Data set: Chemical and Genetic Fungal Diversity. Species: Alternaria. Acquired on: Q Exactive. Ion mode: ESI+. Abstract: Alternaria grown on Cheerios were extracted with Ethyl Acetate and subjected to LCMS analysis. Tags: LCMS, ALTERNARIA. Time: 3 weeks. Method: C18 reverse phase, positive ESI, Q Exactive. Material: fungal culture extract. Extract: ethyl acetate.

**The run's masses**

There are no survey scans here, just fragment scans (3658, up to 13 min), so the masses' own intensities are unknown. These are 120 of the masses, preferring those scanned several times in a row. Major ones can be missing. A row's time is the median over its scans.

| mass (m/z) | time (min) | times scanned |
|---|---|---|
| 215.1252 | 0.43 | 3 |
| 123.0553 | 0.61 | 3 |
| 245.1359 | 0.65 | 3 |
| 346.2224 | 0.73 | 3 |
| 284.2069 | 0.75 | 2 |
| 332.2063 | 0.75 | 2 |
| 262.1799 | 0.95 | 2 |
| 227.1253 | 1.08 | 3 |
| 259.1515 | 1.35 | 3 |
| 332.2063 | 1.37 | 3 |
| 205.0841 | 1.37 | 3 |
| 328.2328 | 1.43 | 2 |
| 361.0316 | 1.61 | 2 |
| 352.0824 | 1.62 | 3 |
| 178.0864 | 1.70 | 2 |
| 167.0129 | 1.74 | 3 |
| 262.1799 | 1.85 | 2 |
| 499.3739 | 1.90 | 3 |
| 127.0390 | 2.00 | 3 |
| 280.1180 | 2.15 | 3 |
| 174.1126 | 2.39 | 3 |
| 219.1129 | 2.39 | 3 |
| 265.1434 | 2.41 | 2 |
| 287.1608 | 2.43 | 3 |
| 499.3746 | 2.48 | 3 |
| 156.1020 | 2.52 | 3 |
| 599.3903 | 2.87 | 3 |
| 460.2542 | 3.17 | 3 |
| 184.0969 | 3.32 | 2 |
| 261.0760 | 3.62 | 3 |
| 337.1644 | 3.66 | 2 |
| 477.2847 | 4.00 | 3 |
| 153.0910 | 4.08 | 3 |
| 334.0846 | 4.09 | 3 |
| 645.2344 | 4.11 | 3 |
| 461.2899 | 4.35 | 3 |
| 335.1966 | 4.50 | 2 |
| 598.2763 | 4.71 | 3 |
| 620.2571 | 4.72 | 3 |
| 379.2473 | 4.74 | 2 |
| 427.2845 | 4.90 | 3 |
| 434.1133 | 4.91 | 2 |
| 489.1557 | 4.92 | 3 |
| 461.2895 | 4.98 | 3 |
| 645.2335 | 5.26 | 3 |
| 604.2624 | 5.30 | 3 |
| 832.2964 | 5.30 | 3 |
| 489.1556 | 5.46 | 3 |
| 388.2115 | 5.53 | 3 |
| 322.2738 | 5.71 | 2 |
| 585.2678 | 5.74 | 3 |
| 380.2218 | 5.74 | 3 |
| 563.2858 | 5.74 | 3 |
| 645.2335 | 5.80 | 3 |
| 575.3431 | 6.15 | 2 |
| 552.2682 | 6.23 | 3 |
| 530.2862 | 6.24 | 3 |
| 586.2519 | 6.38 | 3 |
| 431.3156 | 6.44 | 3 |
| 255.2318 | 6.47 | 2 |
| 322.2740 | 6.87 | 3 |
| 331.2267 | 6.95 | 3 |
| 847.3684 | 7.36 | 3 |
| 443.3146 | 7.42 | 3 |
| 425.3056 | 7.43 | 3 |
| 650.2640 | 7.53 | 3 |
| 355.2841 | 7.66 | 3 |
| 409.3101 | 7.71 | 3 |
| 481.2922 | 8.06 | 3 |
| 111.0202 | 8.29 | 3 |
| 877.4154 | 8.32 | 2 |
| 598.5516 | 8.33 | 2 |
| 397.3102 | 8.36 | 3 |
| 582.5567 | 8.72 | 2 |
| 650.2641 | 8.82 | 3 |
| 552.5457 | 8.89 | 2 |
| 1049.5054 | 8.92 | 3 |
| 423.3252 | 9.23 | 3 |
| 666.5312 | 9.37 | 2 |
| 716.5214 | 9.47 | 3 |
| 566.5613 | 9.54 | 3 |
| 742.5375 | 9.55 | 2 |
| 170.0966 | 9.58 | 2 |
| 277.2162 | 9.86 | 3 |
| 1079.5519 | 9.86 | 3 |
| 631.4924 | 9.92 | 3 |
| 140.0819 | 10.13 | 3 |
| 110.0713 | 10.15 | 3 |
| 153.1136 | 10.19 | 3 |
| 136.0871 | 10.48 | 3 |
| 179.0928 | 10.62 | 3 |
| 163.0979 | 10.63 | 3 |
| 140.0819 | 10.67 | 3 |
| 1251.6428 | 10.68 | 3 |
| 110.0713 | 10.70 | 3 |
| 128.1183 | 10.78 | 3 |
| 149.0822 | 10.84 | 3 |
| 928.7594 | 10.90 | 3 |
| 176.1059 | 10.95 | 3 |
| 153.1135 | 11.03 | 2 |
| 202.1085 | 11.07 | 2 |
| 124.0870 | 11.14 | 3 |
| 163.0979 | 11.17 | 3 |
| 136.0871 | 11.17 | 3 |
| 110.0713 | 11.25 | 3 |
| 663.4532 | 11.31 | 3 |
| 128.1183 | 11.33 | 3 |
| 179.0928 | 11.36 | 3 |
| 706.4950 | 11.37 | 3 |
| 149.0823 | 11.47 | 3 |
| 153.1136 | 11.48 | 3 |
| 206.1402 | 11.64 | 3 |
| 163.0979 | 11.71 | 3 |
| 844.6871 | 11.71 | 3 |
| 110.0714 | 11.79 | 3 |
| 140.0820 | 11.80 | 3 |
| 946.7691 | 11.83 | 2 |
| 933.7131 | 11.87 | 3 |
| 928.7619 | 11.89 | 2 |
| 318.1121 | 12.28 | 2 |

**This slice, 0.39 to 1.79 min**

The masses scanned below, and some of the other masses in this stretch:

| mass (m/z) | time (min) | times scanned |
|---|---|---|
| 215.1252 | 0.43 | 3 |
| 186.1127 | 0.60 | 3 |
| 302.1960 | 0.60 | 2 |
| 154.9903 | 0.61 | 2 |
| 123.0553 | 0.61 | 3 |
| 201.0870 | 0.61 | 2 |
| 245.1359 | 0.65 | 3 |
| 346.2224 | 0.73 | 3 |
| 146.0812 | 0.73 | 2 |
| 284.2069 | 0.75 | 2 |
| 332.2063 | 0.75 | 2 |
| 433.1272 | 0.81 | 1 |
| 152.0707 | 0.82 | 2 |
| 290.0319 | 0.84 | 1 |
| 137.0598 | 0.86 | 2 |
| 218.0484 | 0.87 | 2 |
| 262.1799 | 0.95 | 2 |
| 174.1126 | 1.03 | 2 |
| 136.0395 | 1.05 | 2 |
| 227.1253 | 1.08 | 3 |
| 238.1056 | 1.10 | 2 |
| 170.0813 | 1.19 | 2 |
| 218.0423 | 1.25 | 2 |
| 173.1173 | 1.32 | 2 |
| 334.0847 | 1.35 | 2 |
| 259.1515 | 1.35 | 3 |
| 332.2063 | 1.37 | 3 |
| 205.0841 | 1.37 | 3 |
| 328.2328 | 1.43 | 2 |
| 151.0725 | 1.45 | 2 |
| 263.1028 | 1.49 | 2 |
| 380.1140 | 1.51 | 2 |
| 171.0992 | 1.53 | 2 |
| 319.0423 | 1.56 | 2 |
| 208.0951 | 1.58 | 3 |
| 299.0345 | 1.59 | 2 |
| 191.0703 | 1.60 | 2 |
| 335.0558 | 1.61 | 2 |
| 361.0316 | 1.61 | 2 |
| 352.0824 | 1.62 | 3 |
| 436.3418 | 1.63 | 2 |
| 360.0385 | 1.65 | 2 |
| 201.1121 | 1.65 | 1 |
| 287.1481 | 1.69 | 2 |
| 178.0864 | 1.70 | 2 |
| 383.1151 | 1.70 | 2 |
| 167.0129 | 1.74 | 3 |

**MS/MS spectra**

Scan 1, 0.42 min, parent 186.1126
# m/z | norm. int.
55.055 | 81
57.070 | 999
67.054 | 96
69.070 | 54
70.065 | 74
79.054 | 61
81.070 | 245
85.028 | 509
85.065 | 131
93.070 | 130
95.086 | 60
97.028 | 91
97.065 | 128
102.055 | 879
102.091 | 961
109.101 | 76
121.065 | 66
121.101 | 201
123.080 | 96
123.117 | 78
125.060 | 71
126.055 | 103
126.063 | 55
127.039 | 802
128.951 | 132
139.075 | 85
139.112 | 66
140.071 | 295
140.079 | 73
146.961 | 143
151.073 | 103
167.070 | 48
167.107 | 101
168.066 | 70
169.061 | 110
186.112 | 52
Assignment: Ion C9H16NO3+, likely [M+H]+ of C9H15NO3; structure open.
Possible structures for C9H15NO3 [M+H]+ (probability): CC(=O)CC(=O)NC(=O)CC(C)C (in silico), p=7%; 2-methyl-N-(3-oxobutanoyl)butanamide, CCC(C)C(=O)NC(=O)CC(C)=O, p=6%; N-(3-oxobutanoyl)pentanamide, CCCCC(=O)NC(=O)CC(C)=O, p=4%; other, p=83%
Annotated peaks: m/z 55.055 C4H7+; m/z 57.070 C4H9+; m/z 67.054 C5H7+; m/z 69.070 C5H9+; m/z 70.065 C4H8N+; m/z 79.054 C6H7+; m/z 81.070 C6H9+; m/z 85.028 C4H5O2+; m/z 85.065 C5H9O+; m/z 93.070 C7H9+ loss of C2H7NO3; m/z 95.086 C7H11+ loss of C2H5NO3; m/z 97.028 C5H5O2+ loss of C4H11NO; m/z 97.065 C6H9O+ loss of C3H7NO2; m/z 102.055 C4H8NO2+ loss of C5H8O; m/z 102.091 C5H12NO+ loss of C4H4O2; m/z 109.101 C8H13+ loss of CH3NO3; m/z 121.065 C8H9O+; m/z 123.080 C8H11O+ loss of CH5NO2; m/z 125.060 C7H9O2+ loss of C2H7NO; m/z 126.055 C6H8NO2+ loss of C3H8O; m/z 127.039 C6H7O3+ loss of C3H9N; m/z 139.075 C8H11O2+ loss of CH5NO; m/z 140.071 C7H10NO2+ loss of C2H6O; m/z 186.112 precursor

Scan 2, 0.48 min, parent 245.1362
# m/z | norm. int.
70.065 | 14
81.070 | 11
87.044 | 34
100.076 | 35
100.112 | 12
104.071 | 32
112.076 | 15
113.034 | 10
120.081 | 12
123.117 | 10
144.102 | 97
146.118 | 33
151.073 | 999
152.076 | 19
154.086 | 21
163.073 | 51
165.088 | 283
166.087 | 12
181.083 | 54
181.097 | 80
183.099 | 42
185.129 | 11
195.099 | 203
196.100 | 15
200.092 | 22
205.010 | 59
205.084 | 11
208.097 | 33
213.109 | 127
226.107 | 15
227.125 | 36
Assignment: Tentative composition C8H17N6O3+. A better scan would help confirm this.
Possible structures for C8H16N6O3 [M+H]+ (probability): COCNc1nc(NCO)nc(NCOC)n1, p=21%; COCN(COC)c1nc(N)nc(NCO)n1, p=10%; other, p=69%
Annotated peaks: m/z 163.073 C6H7N6+; m/z 165.088 C6H9N6+; m/z 181.083 C6H9N6O+; m/z 183.099 C6H11N6O+ loss of C2H6O2; m/z 195.099 C7H11N6O+; m/z 213.109 C7H13N6O2+ loss of CH4O

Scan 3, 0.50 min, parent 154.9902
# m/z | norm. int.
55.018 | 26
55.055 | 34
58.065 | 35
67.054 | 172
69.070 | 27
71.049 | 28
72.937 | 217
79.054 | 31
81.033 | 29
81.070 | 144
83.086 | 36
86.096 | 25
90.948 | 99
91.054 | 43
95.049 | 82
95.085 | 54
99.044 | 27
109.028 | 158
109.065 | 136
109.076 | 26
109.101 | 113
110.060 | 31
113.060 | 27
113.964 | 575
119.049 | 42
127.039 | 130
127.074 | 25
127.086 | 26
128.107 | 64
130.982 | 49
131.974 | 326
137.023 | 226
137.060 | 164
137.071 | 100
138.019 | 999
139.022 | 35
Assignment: Probably not a sample metabolite as such: iron adduct ion, FeC4H7N2O+.

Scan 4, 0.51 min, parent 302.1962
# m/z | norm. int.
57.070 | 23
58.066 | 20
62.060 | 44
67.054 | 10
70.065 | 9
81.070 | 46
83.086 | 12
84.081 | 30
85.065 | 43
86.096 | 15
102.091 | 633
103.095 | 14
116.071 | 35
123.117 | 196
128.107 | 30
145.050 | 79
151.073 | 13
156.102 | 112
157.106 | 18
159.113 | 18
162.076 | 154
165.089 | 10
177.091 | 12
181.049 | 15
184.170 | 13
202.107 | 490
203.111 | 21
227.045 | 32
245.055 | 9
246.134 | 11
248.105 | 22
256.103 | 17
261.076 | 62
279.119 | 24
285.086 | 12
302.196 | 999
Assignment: [M+H]+ of C15H27NO5; a weak lead is CC1(C)CC(O)CC(C)(C)N1CCOC(=O)CCC(=O)O or something close to it.
Possible structures for C15H27NO5 [M+H]+ (probability): CC1(C)CC(O)CC(C)(C)N1CCOC(=O)CCC(=O)O, p=29%; CC1(C)CC(OC(=O)CCC(=O)O)CC(C)(C)N1CCO, p=3%; other, p=68%
Annotated peaks: m/z 62.060 C2H8NO+; m/z 81.070 C6H9+; m/z 84.081 C5H10N+; m/z 85.065 C5H9O+; m/z 102.091 C5H12NO+; m/z 116.071 C5H10NO2+; m/z 123.117 C9H15+; m/z 128.107 C7H14NO+; m/z 145.050 C6H9O4+; m/z 156.102 C8H14NO2+; m/z 162.076 C6H12NO4+; m/z 202.107 C9H16NO4+; m/z 302.196 precursor

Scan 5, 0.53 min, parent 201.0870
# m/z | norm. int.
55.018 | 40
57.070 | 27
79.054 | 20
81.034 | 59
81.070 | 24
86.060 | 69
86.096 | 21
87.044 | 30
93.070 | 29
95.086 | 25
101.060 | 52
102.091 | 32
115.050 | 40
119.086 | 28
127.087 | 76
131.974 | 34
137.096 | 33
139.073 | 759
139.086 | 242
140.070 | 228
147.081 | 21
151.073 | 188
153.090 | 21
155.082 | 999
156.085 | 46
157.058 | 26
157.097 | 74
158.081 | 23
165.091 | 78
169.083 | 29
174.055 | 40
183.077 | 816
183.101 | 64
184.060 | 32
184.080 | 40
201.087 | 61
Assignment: Ion C8H13N2O4+, likely [M+H]+ of C8H12N2O4; structure open.
Annotated peaks: m/z 81.034 C5H5O+; m/z 86.060 C4H8NO+; m/z 101.060 C5H9O2+; m/z 127.087 C6H11N2O+ loss of C2H2O3; m/z 139.086 C7H11N2O+ loss of CH2O3; m/z 140.070 C7H10NO2+ loss of CH3NO2; m/z 155.082 C7H11N2O2+ loss of CH2O2; m/z 157.097 C7H13N2O2+ loss of CO2; m/z 183.077 C8H11N2O3+ loss of H2O; m/z 201.087 precursor

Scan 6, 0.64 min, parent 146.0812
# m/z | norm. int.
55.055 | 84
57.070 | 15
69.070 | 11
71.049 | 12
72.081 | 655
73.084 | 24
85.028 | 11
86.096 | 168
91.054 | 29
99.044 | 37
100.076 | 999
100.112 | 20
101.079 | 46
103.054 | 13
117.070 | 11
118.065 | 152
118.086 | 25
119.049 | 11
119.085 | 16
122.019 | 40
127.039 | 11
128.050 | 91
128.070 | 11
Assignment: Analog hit: a known compound | CCCC(NC(C)=O)C(=O)O | [M+H]+ | delta -14.0157 | -CH2. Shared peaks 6, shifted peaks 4. Ion C6H12NO3+, neutral C6H11NO3. The link is tentative.
Annotated peaks: m/z 55.055 C4H7+ loss of C2H5NO3; m/z 57.070 C4H9+ loss of C2H3NO3; m/z 69.070 C5H9+ loss of CH3NO3; m/z 71.049 C4H7O+ loss of C2H5NO2; m/z 72.081 C4H10N+ loss of C2H2O3; m/z 100.076 C5H10NO+ loss of CH2O2; m/z 118.086 C5H12NO2+ loss of CO; m/z 128.070 C6H10NO2+ loss of H2O

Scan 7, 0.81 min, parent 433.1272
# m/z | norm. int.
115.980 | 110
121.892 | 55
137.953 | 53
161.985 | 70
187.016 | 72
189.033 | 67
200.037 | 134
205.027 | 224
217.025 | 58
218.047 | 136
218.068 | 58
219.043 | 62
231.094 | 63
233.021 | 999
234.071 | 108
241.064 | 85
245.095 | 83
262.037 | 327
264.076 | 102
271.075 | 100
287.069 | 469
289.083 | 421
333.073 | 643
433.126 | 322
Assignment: Losses from the precursor: C6H10O4 to 287.069, C6H10O5 to 271.075. Ranked ion formulas (unconfirmed): C19H22N4O6P+, score 0.09. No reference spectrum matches.

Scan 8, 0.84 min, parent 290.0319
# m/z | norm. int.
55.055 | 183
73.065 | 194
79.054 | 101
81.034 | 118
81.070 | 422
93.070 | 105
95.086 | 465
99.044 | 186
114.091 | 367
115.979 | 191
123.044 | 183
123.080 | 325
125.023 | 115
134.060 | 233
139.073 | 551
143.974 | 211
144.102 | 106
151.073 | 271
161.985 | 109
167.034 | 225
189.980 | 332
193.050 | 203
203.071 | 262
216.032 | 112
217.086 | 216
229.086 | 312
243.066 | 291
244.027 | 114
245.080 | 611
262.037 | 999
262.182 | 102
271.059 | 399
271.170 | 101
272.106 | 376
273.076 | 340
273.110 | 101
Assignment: Losses from the precursor: CO to 262.037, CH2O2 to 244.027, C2H2O3 to 216.032, C6H10O4 to 143.974. By mass alone: 125.023 C6H5O3+, 123.080 C8H11O+, 123.044 C7H7O2+, 99.044 C5H7O2+, 95.086 C7H11+, 93.070 C7H9+, 81.070 C6H9+, 81.034 C5H5O+, 79.054 C6H7+, 73.065 C4H9O+, 55.055 C4H7+. No formula scored well. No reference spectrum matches.

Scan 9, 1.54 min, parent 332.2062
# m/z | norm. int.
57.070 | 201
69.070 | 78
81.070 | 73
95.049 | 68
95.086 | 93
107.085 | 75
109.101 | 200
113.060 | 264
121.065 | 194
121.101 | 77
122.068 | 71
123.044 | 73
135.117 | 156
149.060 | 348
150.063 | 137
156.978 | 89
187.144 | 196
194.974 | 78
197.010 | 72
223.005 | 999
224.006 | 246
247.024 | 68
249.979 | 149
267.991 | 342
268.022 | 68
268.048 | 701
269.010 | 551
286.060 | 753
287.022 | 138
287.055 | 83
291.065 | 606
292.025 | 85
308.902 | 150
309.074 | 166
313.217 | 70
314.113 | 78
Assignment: Tentative composition C16H30NO6+. A better scan would help confirm this. Some main peaks are unassigned, so the spectrum may be mixed.

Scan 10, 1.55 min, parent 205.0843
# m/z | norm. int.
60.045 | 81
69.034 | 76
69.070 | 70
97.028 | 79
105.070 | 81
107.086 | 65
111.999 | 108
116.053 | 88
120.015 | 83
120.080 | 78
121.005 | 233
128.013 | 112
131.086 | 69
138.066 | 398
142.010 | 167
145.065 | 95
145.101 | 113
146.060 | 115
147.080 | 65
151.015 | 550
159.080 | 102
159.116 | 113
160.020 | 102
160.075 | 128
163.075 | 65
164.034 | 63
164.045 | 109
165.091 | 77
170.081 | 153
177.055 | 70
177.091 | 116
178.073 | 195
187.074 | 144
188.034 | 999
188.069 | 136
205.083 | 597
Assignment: Tentative composition C10H14NaO3+. This ion alone may not settle the call. Some main peaks are unassigned, so the spectrum may be mixed.

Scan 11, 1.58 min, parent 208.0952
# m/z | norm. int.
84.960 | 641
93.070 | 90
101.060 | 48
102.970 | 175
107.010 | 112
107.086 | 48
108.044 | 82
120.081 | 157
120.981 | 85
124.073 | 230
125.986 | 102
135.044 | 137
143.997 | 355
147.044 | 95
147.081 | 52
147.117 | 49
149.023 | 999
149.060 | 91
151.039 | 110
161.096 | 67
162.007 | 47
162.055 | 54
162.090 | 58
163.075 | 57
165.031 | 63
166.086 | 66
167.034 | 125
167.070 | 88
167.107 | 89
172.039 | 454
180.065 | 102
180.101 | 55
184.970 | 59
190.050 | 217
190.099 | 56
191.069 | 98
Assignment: Tentative composition C9H15NNaO3+. The call may need more than this one scan. Some main peaks are unassigned, so the spectrum may be mixed.

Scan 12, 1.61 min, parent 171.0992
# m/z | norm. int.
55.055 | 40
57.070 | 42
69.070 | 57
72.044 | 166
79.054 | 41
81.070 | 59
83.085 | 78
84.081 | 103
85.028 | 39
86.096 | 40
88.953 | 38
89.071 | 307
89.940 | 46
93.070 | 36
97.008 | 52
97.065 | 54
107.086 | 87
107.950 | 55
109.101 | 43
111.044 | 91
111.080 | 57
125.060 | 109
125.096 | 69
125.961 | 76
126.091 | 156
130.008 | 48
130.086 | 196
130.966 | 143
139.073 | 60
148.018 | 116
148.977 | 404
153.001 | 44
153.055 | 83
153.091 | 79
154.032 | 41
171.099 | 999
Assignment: Losses from the precursor: CH4O to 139.073. By mass alone: 130.086 C6H12NO2+, 126.091 C7H12NO+, 125.060 C7H9O2+, 111.044 C6H7O2+, 97.065 C6H9O+, 57.070 C4H9+. No formula scored well. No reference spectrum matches.

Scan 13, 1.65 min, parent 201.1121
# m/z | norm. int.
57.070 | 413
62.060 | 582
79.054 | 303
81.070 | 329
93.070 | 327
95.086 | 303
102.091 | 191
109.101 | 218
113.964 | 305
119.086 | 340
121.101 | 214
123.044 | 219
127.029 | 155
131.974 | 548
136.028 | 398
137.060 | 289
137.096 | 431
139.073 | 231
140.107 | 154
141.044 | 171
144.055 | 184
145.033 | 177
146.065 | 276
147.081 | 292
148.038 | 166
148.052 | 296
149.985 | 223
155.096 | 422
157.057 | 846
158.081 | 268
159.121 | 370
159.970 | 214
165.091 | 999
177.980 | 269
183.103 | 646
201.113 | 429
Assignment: Ion C10H17O4+, likely [M+H]+ of C10H16O4; structure open.

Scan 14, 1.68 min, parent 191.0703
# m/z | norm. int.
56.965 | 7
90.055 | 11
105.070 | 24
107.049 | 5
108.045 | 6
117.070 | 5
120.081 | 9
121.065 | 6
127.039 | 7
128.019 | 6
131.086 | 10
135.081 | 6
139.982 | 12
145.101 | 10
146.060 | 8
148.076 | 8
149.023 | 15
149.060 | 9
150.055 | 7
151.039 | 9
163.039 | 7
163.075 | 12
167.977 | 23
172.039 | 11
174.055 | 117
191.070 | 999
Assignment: Tentative composition C11H11O3+. A better scan would help confirm this.

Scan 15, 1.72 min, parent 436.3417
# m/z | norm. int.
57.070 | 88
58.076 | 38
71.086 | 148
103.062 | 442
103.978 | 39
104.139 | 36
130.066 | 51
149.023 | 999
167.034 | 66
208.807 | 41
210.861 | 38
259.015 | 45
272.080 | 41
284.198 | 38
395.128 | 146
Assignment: The ion is C26H46NO4+. A better scan would help confirm this.
Annotated peaks: m/z 57.070 C4H9+; m/z 71.086 C5H11+; m/z 149.023 C8H5O3+; m/z 167.034 C8H7O4+

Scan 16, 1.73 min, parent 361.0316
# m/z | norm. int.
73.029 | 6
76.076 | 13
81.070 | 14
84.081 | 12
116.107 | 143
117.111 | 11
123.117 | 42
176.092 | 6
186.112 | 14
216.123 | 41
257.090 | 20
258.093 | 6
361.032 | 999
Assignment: By mass alone: 123.117 C9H15+, 116.107 C6H14NO+, 84.081 C5H10N+, 81.070 C6H9+, 76.076 C3H10NO+. No formula scored well. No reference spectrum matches.

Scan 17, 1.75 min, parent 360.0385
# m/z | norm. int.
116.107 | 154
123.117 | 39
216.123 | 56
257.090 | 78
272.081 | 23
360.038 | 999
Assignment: By mass alone: 123.117 C9H15+, 116.107 C6H14NO+. No formula scored well. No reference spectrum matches.

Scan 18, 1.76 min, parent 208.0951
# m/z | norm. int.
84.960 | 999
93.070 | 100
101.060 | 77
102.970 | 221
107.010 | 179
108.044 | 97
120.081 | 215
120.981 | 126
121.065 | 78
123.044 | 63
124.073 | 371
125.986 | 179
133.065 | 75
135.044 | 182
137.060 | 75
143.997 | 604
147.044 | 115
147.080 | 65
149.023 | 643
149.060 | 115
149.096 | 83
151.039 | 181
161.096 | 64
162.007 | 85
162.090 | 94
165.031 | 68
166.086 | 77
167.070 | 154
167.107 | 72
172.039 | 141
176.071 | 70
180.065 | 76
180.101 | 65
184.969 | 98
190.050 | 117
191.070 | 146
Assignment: Tentative composition C9H15NNaO3+. This ion alone may not settle the call.

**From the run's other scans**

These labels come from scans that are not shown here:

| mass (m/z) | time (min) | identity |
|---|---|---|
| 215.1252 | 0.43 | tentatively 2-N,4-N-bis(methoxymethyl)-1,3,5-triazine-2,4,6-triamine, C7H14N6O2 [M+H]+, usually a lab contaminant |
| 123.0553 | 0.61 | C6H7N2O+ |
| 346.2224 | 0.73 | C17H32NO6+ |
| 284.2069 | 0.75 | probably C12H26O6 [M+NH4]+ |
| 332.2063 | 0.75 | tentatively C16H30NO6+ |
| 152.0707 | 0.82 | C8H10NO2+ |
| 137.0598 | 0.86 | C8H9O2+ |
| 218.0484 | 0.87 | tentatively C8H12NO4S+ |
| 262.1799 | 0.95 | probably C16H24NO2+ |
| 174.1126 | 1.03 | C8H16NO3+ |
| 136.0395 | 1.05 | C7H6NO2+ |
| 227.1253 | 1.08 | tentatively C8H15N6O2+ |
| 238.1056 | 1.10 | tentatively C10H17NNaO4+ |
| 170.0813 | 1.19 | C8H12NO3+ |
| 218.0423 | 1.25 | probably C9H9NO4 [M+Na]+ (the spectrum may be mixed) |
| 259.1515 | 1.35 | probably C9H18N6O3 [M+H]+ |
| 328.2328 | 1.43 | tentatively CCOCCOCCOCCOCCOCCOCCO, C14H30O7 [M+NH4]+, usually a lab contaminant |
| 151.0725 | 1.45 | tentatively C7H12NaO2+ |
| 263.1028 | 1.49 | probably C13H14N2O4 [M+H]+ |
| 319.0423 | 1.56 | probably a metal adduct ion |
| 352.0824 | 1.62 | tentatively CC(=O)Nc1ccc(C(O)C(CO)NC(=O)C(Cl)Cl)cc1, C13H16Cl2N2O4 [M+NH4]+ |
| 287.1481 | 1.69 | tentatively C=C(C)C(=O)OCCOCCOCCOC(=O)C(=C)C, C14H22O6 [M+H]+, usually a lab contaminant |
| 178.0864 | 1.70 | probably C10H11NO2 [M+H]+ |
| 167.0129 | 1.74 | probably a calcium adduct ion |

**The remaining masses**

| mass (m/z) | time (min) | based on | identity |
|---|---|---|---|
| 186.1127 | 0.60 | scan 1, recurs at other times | probably C9H15NO3 [M+H]+ (perhaps background, or a peak's tail) |
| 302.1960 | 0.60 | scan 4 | tentatively CC1(C)CC(O)CC(C)(C)N1CCOC(=O)CCC(=O)O or an isomer, C15H27NO5 [M+H]+, usually a lab contaminant |
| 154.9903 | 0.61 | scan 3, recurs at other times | probably an iron adduct ion (perhaps background, or a peak's tail) |
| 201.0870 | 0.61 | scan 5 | probably C8H12N2O4 [M+H]+ |
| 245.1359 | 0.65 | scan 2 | tentatively C8H17N6O3+ |
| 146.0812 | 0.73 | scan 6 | probably C6H11NO3 [M+H]+ |
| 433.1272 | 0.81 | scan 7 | unknown |
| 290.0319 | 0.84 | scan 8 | unknown |
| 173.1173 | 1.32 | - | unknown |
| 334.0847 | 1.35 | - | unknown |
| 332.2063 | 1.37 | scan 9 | tentatively C16H30NO6+ (the spectrum may be mixed) |
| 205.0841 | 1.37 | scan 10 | tentatively C10H14NaO3+ (the spectrum may be mixed) |
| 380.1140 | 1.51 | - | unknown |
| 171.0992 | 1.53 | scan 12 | unknown |
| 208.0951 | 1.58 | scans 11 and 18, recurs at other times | tentatively C9H15NNaO3+ (the spectrum may be mixed) (perhaps background, or a peak's tail) |
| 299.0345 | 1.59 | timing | probably [M+H-2H2O]+ of the molecule that gives 352.0824 (tentatively CC(=O)Nc1ccc(C(O)C(CO)NC(=O)C(Cl)Cl)cc1) |
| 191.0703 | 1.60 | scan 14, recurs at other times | tentatively C11H11O3+ (perhaps background, or a peak's tail) |
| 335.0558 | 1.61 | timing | probably [M+H]+ of the molecule that gives 352.0824 (tentatively CC(=O)Nc1ccc(C(O)C(CO)NC(=O)C(Cl)Cl)cc1) |
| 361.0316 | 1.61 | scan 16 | unknown |
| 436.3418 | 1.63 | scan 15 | probably C26H46NO4+ |
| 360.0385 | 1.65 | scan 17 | unknown |
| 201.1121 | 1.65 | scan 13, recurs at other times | probably C10H16O4 [M+H]+ (perhaps background, or a peak's tail) |
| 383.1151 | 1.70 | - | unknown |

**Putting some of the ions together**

- At 1.62 min, 3 masses probably come from one molecule, tentatively CC(=O)Nc1ccc(C(O)C(CO)NC(=O)C(Cl)Cl)cc1 (C13H16Cl2N2O4): 352.0824 [M+NH4]+, 335.0558 [M+H]+ and 299.0345 [M+H-2H2O]+.